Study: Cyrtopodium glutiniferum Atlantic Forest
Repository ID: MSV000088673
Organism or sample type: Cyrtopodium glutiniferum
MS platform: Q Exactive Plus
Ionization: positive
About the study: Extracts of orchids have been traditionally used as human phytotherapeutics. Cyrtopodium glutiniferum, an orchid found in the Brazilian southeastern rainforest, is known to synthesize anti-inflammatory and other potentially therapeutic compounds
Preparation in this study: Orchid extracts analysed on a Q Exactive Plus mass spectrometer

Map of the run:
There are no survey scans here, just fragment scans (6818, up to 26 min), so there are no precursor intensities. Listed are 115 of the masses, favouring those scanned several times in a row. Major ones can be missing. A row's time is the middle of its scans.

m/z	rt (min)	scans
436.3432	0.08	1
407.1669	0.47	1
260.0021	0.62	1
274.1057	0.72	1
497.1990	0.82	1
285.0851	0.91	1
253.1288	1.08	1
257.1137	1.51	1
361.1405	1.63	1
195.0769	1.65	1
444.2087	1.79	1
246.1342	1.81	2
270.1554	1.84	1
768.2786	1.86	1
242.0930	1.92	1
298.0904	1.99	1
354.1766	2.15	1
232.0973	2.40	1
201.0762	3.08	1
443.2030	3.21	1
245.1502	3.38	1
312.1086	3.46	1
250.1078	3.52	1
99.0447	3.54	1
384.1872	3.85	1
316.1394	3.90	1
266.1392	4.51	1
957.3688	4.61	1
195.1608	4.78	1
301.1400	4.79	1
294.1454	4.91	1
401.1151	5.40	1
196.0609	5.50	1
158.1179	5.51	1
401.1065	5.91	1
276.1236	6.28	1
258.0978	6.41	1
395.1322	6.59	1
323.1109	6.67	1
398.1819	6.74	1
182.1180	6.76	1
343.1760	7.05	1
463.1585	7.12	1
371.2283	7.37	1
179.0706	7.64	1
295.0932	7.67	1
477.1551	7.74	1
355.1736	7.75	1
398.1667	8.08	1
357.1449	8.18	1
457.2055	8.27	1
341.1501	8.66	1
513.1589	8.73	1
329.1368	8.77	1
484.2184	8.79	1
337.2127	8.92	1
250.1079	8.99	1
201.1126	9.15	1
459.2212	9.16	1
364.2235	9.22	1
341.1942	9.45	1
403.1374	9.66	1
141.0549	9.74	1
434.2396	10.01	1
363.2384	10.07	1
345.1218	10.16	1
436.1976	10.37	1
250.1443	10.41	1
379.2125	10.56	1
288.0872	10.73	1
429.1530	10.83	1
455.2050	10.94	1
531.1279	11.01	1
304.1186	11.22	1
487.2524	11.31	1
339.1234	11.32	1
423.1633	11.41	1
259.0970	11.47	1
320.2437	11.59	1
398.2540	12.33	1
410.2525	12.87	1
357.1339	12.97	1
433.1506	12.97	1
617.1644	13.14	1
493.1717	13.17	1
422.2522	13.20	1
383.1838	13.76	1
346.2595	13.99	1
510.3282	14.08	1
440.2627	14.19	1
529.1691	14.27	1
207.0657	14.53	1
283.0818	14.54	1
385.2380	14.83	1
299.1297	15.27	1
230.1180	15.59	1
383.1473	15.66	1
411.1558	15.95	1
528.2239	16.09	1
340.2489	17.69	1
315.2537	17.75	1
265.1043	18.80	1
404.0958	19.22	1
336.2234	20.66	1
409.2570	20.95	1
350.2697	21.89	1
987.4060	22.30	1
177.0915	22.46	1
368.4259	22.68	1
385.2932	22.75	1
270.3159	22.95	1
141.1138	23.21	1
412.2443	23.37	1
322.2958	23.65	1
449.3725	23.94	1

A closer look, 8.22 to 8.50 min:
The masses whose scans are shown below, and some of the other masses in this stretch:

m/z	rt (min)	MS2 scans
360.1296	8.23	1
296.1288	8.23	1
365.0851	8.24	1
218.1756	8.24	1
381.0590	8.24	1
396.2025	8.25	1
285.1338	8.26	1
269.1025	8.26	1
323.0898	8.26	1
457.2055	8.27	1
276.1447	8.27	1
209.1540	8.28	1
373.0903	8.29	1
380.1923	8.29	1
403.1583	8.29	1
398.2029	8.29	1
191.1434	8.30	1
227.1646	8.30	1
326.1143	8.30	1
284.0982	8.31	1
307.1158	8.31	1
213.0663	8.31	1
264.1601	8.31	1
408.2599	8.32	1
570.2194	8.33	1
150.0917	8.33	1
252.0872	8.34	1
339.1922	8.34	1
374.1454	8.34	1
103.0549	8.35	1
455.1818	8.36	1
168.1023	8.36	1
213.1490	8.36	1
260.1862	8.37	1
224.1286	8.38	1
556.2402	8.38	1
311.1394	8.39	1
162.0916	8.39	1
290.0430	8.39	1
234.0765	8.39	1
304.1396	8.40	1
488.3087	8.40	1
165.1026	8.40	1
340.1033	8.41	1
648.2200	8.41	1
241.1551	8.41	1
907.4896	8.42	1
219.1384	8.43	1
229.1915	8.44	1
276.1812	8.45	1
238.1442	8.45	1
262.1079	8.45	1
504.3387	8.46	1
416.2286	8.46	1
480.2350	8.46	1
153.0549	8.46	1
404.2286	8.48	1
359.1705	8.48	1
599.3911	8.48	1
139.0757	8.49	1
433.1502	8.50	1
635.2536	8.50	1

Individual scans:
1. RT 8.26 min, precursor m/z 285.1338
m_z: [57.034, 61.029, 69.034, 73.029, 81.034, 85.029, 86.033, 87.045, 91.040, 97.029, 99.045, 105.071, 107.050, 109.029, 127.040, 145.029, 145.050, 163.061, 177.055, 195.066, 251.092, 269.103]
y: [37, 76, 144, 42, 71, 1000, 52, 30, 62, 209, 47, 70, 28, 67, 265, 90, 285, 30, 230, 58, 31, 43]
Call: [M+H]+ of C14H20O6; probably Phenylethyl 2-Glucoside, OCC1OC(OCCc2ccccc2)C(O)C(O)C1O or a near isomer.
Peak assignments:
61.029 C2H5O2+
69.034 C4H5O+
73.029 C3H5O2+
81.034 C5H5O+
85.029 C4H5O2+
91.040 C3H7O3+
97.029 C5H5O2+
99.045 C5H7O2+
105.071 C8H9+
109.029 C6H5O2+
127.040 C6H7O3+
145.029 C9H5O2+
145.050 C6H9O4+
195.066 C10H11O4+ loss of C4H10O2
269.103 C13H17O6+ loss of CH4

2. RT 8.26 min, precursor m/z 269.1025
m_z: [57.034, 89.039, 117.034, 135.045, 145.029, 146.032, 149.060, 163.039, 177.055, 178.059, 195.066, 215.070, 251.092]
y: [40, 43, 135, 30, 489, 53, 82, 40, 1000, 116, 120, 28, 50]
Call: C13H17O6+; most likely C13H16O6 as [M+H]+. No structure assigned. Class: Cinnamic acids and derivatives.
Peak assignments:
89.039 C7H5+
117.034 C8H5O+
145.029 C9H5O2+
149.060 C9H9O2+
177.055 C10H9O3+ loss of C3H8O3
195.066 C10H11O4+ loss of C3H6O2
251.092 C13H15O5+ loss of H2O
Candidates for C13H16O6 [M+H]+, with the chance of each:
COc1cc(C=CC(=O)O)ccc1OCC(O)CO (0.14)
something else (0.86)

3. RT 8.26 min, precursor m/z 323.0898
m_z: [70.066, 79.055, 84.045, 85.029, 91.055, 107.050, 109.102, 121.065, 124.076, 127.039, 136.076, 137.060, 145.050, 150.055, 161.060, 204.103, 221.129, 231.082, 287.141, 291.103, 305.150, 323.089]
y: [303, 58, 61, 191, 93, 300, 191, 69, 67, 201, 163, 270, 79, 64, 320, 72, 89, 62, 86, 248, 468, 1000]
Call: Comes out with scan 1, and together they fit one molecule, C14H20O6, as [M+H]+ there and [M+K]+ here. Without that clue: Small ions: 150.055 C8H8NO2+, 145.050 C6H9O4+, 136.076 C8H10NO+, 127.039 C6H7O3+, 124.076 C7H10NO+, 121.065 C8H9O+, 109.102 C8H13+, 107.050 C7H7O+, 91.055 C7H7+, 85.029 C4H5O2+, 84.045 C4H6NO+, 79.055 C6H7+. Possible markers: 136.076 (tyrosine immonium), 91.055 (benzyl or tropylium).

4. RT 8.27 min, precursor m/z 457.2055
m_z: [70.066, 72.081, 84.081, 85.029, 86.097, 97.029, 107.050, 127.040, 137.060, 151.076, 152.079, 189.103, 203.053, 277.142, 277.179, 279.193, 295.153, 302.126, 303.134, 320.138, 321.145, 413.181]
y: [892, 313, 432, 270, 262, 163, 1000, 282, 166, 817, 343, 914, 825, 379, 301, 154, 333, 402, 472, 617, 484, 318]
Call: Mass differences fit C6H10O5 to 295.153, C6H12O6 to 277.142. Small ions: 127.040 C6H7O3+, 107.050 C7H7O+, 97.029 C5H5O2+, 86.097 C5H12N+, 85.029 C4H5O2+, 84.081 C5H10N+, 72.081 C4H10N+. Possible markers: 86.097 (leucine or isoleucine immonium), 84.081 (lysine or pipecolate immonium).

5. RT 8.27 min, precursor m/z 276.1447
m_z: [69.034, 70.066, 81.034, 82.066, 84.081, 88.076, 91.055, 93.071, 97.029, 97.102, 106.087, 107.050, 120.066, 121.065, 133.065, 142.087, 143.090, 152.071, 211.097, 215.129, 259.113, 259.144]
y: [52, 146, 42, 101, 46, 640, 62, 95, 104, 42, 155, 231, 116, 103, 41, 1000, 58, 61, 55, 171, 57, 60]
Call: Ion formula probably C12H22NO6+.
Peak assignments:
69.034 C4H5O+
70.066 C4H8N+
81.034 C5H5O+
82.066 C5H8N+
84.081 C5H10N+
88.076 C4H10NO+
91.055 C7H7+
93.071 C7H9+
97.029 C5H5O2+
97.102 C7H13+
106.087 C4H12NO2+
107.050 C7H7O+
120.066 C4H10NO3+
121.065 C8H9O+
133.065 C9H9O+
142.087 C7H12NO2+
211.097 C11H15O4+
215.129 C11H19O4+ loss of CH3NO2

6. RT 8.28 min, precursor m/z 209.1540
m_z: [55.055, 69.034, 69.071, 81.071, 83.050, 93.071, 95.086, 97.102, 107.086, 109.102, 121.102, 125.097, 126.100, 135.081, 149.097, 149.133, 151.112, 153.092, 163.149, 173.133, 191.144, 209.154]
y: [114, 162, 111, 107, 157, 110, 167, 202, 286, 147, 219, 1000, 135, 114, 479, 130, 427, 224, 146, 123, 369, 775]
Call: The ion is C13H21O2+. May be an in-source fragment.
Peak assignments:
55.055 C4H7+
69.034 C4H5O+
69.071 C5H9+
81.071 C6H9+
83.050 C5H7O+
93.071 C7H9+
95.086 C7H11+
97.102 C7H13+
107.086 C8H11+
109.102 C8H13+
121.102 C9H13+ loss of C4H8O2
125.097 C8H13O+ loss of C5H8O
135.081 C9H11O+ loss of C4H10O
149.097 C10H13O+ loss of C3H8O
149.133 C11H17+ loss of C2H4O2
151.112 C10H15O+ loss of C3H6O
153.092 C9H13O2+ loss of C4H8
163.149 C12H19+ loss of CH2O2
173.133 C13H17+ loss of 2 H2O
191.144 C13H19O+ loss of H2O
209.154 precursor

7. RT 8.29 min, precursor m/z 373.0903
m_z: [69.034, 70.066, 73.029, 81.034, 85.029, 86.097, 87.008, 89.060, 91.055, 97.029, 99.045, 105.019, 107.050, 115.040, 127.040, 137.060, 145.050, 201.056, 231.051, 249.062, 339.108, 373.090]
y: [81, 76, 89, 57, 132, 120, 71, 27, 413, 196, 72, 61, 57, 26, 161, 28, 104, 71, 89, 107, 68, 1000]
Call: Small ions: 145.050 C6H9O4+, 127.040 C6H7O3+, 115.040 C5H7O3+, 107.050 C7H7O+, 105.019 C3H5O4+, 99.045 C5H7O2+, 97.029 C5H5O2+, 91.055 C7H7+, 89.060 C4H9O2+, 87.008 C3H3O3+, 86.097 C5H12N+, 85.029 C4H5O2+, 81.034 C5H5O+, 73.029 C3H5O2+, 70.066 C4H8N+, 69.034 C4H5O+. Possible markers: 91.055 (benzyl or tropylium), 86.097 (leucine or isoleucine immonium), 70.066 (proline immonium).

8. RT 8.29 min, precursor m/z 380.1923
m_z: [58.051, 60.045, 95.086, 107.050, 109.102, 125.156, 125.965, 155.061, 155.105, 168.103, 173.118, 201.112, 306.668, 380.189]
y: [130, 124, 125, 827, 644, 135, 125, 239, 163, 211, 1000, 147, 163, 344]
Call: Ion formula probably C16H30NO9+. This scan alone may not settle the call.
Peak assignments:
60.045 C2H6NO+
95.086 C7H11+
107.050 C7H7O+
109.102 C8H13+
168.103 C9H14NO2+
173.118 C9H17O3+
380.189 precursor

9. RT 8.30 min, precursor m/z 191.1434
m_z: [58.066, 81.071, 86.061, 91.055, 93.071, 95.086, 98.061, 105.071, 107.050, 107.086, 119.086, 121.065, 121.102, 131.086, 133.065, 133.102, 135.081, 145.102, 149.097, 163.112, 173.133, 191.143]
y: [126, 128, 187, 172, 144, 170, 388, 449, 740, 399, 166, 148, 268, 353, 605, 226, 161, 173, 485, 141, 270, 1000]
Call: The ion is C13H19O+.
Peak assignments:
81.071 C6H9+
91.055 C7H7+
93.071 C7H9+ loss of C6H10O
95.086 C7H11+ loss of C6H8O
105.071 C8H9+ loss of C5H10O
107.050 C7H7O+ loss of C6H12
107.086 C8H11+ loss of C5H8O
119.086 C9H11+ loss of C4H8O
121.065 C8H9O+ loss of C5H10
121.102 C9H13+ loss of C4H6O
131.086 C10H11+ loss of C3H8O
133.065 C9H9O+ loss of C4H10
133.102 C10H13+ loss of C3H6O
135.081 C9H11O+ loss of C4H8
145.102 C11H13+ loss of C2H6O
149.097 C10H13O+ loss of C3H6
163.112 C11H15O+ loss of C2H4
173.133 C13H17+ loss of H2O
191.143 precursor

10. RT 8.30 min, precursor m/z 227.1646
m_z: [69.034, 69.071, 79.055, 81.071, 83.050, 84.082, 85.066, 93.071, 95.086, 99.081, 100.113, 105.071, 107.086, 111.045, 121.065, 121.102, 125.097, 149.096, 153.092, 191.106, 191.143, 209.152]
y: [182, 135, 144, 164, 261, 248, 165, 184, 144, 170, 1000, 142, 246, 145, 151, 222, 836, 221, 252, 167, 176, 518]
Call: Mass differences fit 2 H2O to 191.143. Small ions: 125.097 C8H13O+, 121.102 C9H13+, 111.045 C6H7O2+, 107.086 C8H11+, 99.081 C6H11O+, 95.086 C7H11+, 93.071 C7H9+, 85.066 C5H9O+, 83.050 C5H7O+, 81.071 C6H9+, 79.055 C6H7+.

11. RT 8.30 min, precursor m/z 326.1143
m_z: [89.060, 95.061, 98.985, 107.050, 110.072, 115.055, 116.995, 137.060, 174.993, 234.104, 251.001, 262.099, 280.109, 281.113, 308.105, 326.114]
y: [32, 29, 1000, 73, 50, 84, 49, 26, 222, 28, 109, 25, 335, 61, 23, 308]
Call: Mass differences fit CH2O2 to 280.109. Small ions: 115.055 C9H7+, 107.050 C7H7O+.

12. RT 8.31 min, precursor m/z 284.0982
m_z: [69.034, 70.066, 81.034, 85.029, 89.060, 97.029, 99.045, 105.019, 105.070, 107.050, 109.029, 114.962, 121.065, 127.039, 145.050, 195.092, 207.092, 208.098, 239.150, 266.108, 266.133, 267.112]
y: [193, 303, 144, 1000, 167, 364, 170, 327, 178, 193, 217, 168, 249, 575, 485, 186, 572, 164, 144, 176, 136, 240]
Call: The ion is C9H18NO9+.
Peak assignments:
69.034 C4H5O+
81.034 C5H5O+
85.029 C4H5O2+
89.060 C4H9O2+
97.029 C5H5O2+
99.045 C5H7O2+
105.019 C3H5O4+
105.070 C8H9+
107.050 C7H7O+
109.029 C6H5O2+
121.065 C8H9O+
127.039 C6H7O3+
145.050 C6H9O4+

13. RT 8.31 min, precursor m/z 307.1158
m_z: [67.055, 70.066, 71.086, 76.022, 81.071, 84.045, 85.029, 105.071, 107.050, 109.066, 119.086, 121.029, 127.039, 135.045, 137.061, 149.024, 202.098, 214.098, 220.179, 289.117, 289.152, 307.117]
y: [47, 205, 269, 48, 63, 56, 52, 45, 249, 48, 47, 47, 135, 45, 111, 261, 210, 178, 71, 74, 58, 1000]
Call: Comes out with scan 1, and together they fit one molecule, C14H20O6, as [M+H]+ there and [M+Na]+ here. Going by this scan only: Small ions: 137.061 C8H9O2+, 127.039 C6H7O3+, 119.086 C9H11+, 109.066 C7H9O+, 107.050 C7H7O+, 105.071 C8H9+, 85.029 C4H5O2+, 84.045 C4H6NO+, 81.071 C6H9+, 70.066 C4H8N+, 67.055 C5H7+. Possible markers: 84.045 (glutamate or glutamine fragment), 70.066 (proline immonium).

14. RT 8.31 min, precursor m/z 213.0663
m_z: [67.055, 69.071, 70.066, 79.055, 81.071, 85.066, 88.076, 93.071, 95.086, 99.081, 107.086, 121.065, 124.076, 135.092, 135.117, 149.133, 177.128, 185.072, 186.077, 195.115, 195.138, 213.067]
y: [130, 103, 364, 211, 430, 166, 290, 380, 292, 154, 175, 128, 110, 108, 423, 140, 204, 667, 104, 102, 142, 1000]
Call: Ion formula probably C12H9N2O2+. This scan alone may not settle the call.

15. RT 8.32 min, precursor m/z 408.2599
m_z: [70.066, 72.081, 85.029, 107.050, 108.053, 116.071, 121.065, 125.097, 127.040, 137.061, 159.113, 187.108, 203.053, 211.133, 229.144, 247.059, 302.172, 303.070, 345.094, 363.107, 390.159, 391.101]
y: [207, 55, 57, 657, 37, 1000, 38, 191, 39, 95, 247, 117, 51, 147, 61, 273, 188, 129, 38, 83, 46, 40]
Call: Ion formula probably C19H38NO8+. This spectrum alone may not be enough to confirm it.
Peak assignments:
85.029 C4H5O2+
107.050 C7H7O+
125.097 C8H13O+
137.061 C8H9O2+
211.133 C12H19O3+

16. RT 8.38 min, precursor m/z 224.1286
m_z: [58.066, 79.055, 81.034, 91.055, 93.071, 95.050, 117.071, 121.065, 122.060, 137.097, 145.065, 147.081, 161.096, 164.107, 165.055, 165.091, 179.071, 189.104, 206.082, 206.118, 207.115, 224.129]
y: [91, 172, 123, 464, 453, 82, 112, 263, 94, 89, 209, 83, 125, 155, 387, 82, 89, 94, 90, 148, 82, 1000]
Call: The ion is C12H18NO3+.
Peak assignments:
58.066 C3H8N+
79.055 C6H7+
81.034 C5H5O+
91.055 C7H7+
93.071 C7H9+
95.050 C6H7O+
117.071 C9H9+
121.065 C8H9O+
122.060 C7H8NO+
137.097 C9H13O+ loss of C3H5NO2
145.065 C10H9O+
147.081 C10H11O+ loss of C2H7NO2
161.096 C11H13O+ loss of CH5NO2
164.107 C10H14NO+ loss of C2H4O2
165.055 C9H9O3+ loss of C3H9N
165.091 C10H13O2+ loss of C2H5NO
179.071 C10H11O3+ loss of C2H7N
206.118 C12H16NO2+ loss of H2O
224.129 precursor

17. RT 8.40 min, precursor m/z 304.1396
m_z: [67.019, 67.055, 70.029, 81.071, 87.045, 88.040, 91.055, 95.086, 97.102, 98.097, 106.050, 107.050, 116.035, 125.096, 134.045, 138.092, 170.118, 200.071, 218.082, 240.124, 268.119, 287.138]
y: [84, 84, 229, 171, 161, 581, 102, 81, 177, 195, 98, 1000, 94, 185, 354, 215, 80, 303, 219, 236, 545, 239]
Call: The ion is C13H22NO7+.
Peak assignments:
67.019 C4H3O+
67.055 C5H7+
70.029 C3H4NO+
81.071 C6H9+
87.045 C4H7O2+
88.040 C3H6NO2+
91.055 C7H7+
95.086 C7H11+
97.102 C7H13+
98.097 C6H12N+
106.050 C3H8NO3+
107.050 C7H7O+
116.035 C4H6NO3+
125.096 C8H13O+
134.045 C4H8NO4+
138.092 C8H12NO+
170.118 C9H16NO2+
200.071 C12H10NO2+
218.082 C12H12NO3+
240.124 C12H18NO4+ loss of CH2O2 + H2O
268.119 C13H18NO5+ loss of 2 H2O
287.138 C13H21NO6+•

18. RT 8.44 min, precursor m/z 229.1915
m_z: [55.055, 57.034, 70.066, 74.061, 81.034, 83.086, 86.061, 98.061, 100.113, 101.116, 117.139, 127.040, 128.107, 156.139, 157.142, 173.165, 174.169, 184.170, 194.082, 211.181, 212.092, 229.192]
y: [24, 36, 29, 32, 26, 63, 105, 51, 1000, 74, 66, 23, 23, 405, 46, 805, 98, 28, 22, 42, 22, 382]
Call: [M+H]+ of C12H24N2O2, probably N-[6-(propanoylamino)hexyl]propanamide, CCC(=O)NCCCCCCNC(=O)CC.
Peak assignments:
83.086 C6H11+
86.061 C4H8NO+ (*CNC(=O)CC)
98.061 C5H8NO+
100.113 C6H14N+
117.139 C6H17N2+
156.139 C9H18NO+ (*CCCCCCNC(=O)CC)
173.165 C9H21N2O+ (*NCCCCCCNC(=O)CC)
211.181 C12H23N2O+ loss of H2O
229.192 precursor
Candidates for C12H24N2O2 [M+H]+, with the chance of each:
N-[6-(propanoylamino)hexyl]propanamide, CCC(=O)NCCCCCCNC(=O)CC (0.73)
something else (0.27)

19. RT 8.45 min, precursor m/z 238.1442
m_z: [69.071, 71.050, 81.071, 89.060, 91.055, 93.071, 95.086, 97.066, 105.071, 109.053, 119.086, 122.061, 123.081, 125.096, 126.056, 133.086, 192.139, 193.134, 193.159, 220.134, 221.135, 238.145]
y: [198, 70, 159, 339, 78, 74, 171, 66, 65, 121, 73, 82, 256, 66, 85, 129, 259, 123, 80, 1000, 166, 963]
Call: C13H20NO3+; most likely C13H19NO3 as [M+H]+. No structure assigned.
Peak assignments:
69.071 C5H9+
71.050 C4H7O+
81.071 C6H9+
91.055 C7H7+
93.071 C7H9+
95.086 C7H11+
97.066 C6H9O+
105.071 C8H9+
109.053 C6H7NO+•
119.086 C9H11+
122.061 C7H8NO+
123.081 C8H11O+
125.096 C8H13O+
126.056 C6H8NO2+
192.139 C12H18NO+ loss of CH2O2
220.134 C13H18NO2+ loss of H2O
238.145 precursor

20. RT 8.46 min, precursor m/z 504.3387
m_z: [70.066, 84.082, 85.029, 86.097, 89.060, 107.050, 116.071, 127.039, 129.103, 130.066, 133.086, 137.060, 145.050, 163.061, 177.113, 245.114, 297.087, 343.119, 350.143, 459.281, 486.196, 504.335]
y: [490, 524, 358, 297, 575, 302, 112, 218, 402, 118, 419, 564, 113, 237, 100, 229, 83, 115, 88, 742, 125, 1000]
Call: Small ions: 133.086 C6H13O3+, 130.066 C9H8N+, 129.103 C6H13N2O+, 127.039 C6H7O3+, 116.071 C5H10NO2+, 107.050 C7H7O+, 89.060 C4H9O2+, 86.097 C5H12N+, 85.029 C4H5O2+, 84.082 C5H10N+. Possible markers: 133.086 (polyethylene glycol unit), 130.066 (indole methylene), 89.060 (polyethylene glycol unit).

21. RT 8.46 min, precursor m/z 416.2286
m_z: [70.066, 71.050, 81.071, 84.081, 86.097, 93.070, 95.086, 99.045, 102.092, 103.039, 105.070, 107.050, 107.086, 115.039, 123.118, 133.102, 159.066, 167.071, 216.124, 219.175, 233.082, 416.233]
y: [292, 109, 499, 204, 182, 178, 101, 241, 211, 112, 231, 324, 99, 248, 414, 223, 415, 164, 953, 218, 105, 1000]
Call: Candidate ion formulas, none certain: C20H34NO8+, score 0.86. If C20H34NO8+: peaks explained: 219.175 C15H23O+, 216.124 C10H18NO4+, 167.071 C9H11O3+, 159.066 C7H11O4+, 133.102 C10H13+, 123.118 C9H15+, 115.039 C5H7O3+, 107.086 C8H11+, 107.050 C7H7O+, 105.070 C8H9+, 103.039 C4H7O3+, 99.045 C5H7O2+, 95.086 C7H11+, 93.070 C7H9+, 81.071 C6H9+, 71.050 C4H7O+.

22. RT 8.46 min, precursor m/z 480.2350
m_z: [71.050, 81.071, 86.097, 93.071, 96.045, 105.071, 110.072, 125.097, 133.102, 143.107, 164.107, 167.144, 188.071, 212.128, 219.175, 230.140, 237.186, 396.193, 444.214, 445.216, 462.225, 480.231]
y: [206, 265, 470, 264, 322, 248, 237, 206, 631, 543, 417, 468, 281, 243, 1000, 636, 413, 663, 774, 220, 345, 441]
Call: C23H34N3O8+; most likely C23H33N3O8 as [M+H]+. No structure assigned. This scan alone may not settle the call.
Peak assignments:
71.050 C4H7O+
81.071 C6H9+
86.097 C5H12N+
93.071 C7H9+
96.045 C5H6NO+
105.071 C8H9+
110.072 C5H8N3+
125.097 C8H13O+
133.102 C10H13+
143.107 C8H15O2+
164.107 C10H14NO+
167.144 C11H19O+
188.071 C11H10NO2+
219.175 C15H23O+
230.140 C11H20NO4+
237.186 C15H25O2+
396.193 C22H26N3O4+
444.214 C23H30N3O6+ loss of 2 H2O
462.225 C23H32N3O7+ loss of H2O
480.231 precursor
Candidates for C23H33N3O8 [M+H]+, with the chance of each:
CC(C)CC(NCC(=O)C(O)C(O)C(O)CO)C(=O)NC(Cc1c[nH]c2ccccc12)C(=O)O (in silico) (0.12)
CCC(C)C(NCC(=O)C(O)C(O)C(O)CO)C(=O)NC(Cc1c[nH]c2ccccc12)C(=O)O (in silico) (0.04)
something else (0.84)

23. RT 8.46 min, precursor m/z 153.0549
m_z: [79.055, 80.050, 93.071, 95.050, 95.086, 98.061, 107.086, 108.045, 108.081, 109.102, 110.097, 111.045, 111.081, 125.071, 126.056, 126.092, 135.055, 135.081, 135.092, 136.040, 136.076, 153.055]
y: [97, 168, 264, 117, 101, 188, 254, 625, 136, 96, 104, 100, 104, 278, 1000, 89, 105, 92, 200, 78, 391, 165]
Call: C8H9O3+; most likely C8H8O3 as [M+H]+. No structure assigned. Some main peaks are unassigned, so the spectrum may be mixed.

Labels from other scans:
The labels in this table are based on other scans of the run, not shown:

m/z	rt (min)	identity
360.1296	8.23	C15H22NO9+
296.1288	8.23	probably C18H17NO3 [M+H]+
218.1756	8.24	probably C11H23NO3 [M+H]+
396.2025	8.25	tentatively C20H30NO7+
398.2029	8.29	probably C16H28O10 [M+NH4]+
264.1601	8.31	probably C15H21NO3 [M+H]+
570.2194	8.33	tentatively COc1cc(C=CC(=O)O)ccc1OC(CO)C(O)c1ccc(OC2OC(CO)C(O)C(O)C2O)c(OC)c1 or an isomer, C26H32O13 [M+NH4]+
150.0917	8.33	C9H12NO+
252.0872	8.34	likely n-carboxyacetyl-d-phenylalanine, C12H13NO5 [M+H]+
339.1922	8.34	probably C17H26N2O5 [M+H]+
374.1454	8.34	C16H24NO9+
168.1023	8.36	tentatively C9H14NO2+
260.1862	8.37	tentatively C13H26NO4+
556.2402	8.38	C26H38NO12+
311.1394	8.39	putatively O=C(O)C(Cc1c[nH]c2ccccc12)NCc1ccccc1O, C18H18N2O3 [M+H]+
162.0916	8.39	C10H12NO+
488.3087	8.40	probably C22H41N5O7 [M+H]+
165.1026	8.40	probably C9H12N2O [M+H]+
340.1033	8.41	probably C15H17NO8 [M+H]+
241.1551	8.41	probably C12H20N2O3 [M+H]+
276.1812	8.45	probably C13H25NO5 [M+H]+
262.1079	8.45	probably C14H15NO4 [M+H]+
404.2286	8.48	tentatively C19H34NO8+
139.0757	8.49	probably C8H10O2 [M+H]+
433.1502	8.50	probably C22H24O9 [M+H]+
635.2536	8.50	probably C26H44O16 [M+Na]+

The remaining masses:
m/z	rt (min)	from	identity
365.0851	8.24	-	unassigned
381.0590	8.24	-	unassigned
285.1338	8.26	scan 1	likely Phenylethyl 2-Glucoside or an isomer, C14H20O6 [M+H]+
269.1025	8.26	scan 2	probably C13H16O6 [M+H]+
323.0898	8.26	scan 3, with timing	probably [M+K]+ of the molecule that gives 285.1338 (likely Phenylethyl 2-Glucoside or an isomer)
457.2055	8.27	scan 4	unassigned
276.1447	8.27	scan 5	tentatively C12H22NO6+
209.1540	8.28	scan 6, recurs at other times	C13H21O2+ (perhaps background, or a peak's tail)
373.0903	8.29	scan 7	unassigned
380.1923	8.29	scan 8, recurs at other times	tentatively C16H30NO9+ (perhaps background, or a peak's tail)
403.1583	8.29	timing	probably [M+Na]+ of the molecule that gives 398.2029 (C16H28O10)
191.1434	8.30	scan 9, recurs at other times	C13H19O+ (perhaps background, or a peak's tail)
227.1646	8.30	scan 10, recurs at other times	unassigned (perhaps background, or a peak's tail)
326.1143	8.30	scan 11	unassigned
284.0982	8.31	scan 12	C9H18NO9+
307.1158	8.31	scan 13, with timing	probably [M+Na]+ of the molecule that gives 285.1338 (likely Phenylethyl 2-Glucoside or an isomer)
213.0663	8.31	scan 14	tentatively C12H9N2O2+
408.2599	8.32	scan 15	tentatively C19H38NO8+
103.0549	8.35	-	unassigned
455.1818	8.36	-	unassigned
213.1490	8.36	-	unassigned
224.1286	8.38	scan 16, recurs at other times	C12H18NO3+ (perhaps background, or a peak's tail)
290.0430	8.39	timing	probably [M+K]+ of the molecule that gives 252.0872 (likely n-carboxyacetyl-d-phenylalanine)
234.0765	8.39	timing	probably [M+H-H2O]+ of the molecule that gives 252.0872 (likely n-carboxyacetyl-d-phenylalanine)
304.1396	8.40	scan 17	C13H22NO7+
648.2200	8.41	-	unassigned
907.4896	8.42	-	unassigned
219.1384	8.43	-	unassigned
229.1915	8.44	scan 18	likely N-[6-(propanoylamino)hexyl]propanamide, C12H24N2O2 [M+H]+
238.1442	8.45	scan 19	probably C13H19NO3 [M+H]+
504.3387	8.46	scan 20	unassigned
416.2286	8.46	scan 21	unassigned
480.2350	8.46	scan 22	probably C23H33N3O8 [M+H]+
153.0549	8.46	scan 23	probably C8H8O3 [M+H]+ (the spectrum may be mixed)
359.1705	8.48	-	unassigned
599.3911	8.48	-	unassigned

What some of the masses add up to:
- At 8.26 min, 3 masses probably come from one molecule, likely Phenylethyl 2-Glucoside or an isomer (C14H20O6): 285.1338 [M+H]+, 307.1158 [M+Na]+ and 323.0898 [M+K]+.
- At 8.29 min, 2 masses probably come from one molecule, C16H28O10: 398.2029 [M+NH4]+ and 403.1583 [M+Na]+.
- At 8.34 min, 3 masses probably come from one molecule, likely n-carboxyacetyl-d-phenylalanine (C12H13NO5): 252.0872 [M+H]+, 290.0430 [M+K]+ and 234.0765 [M+H-H2O]+.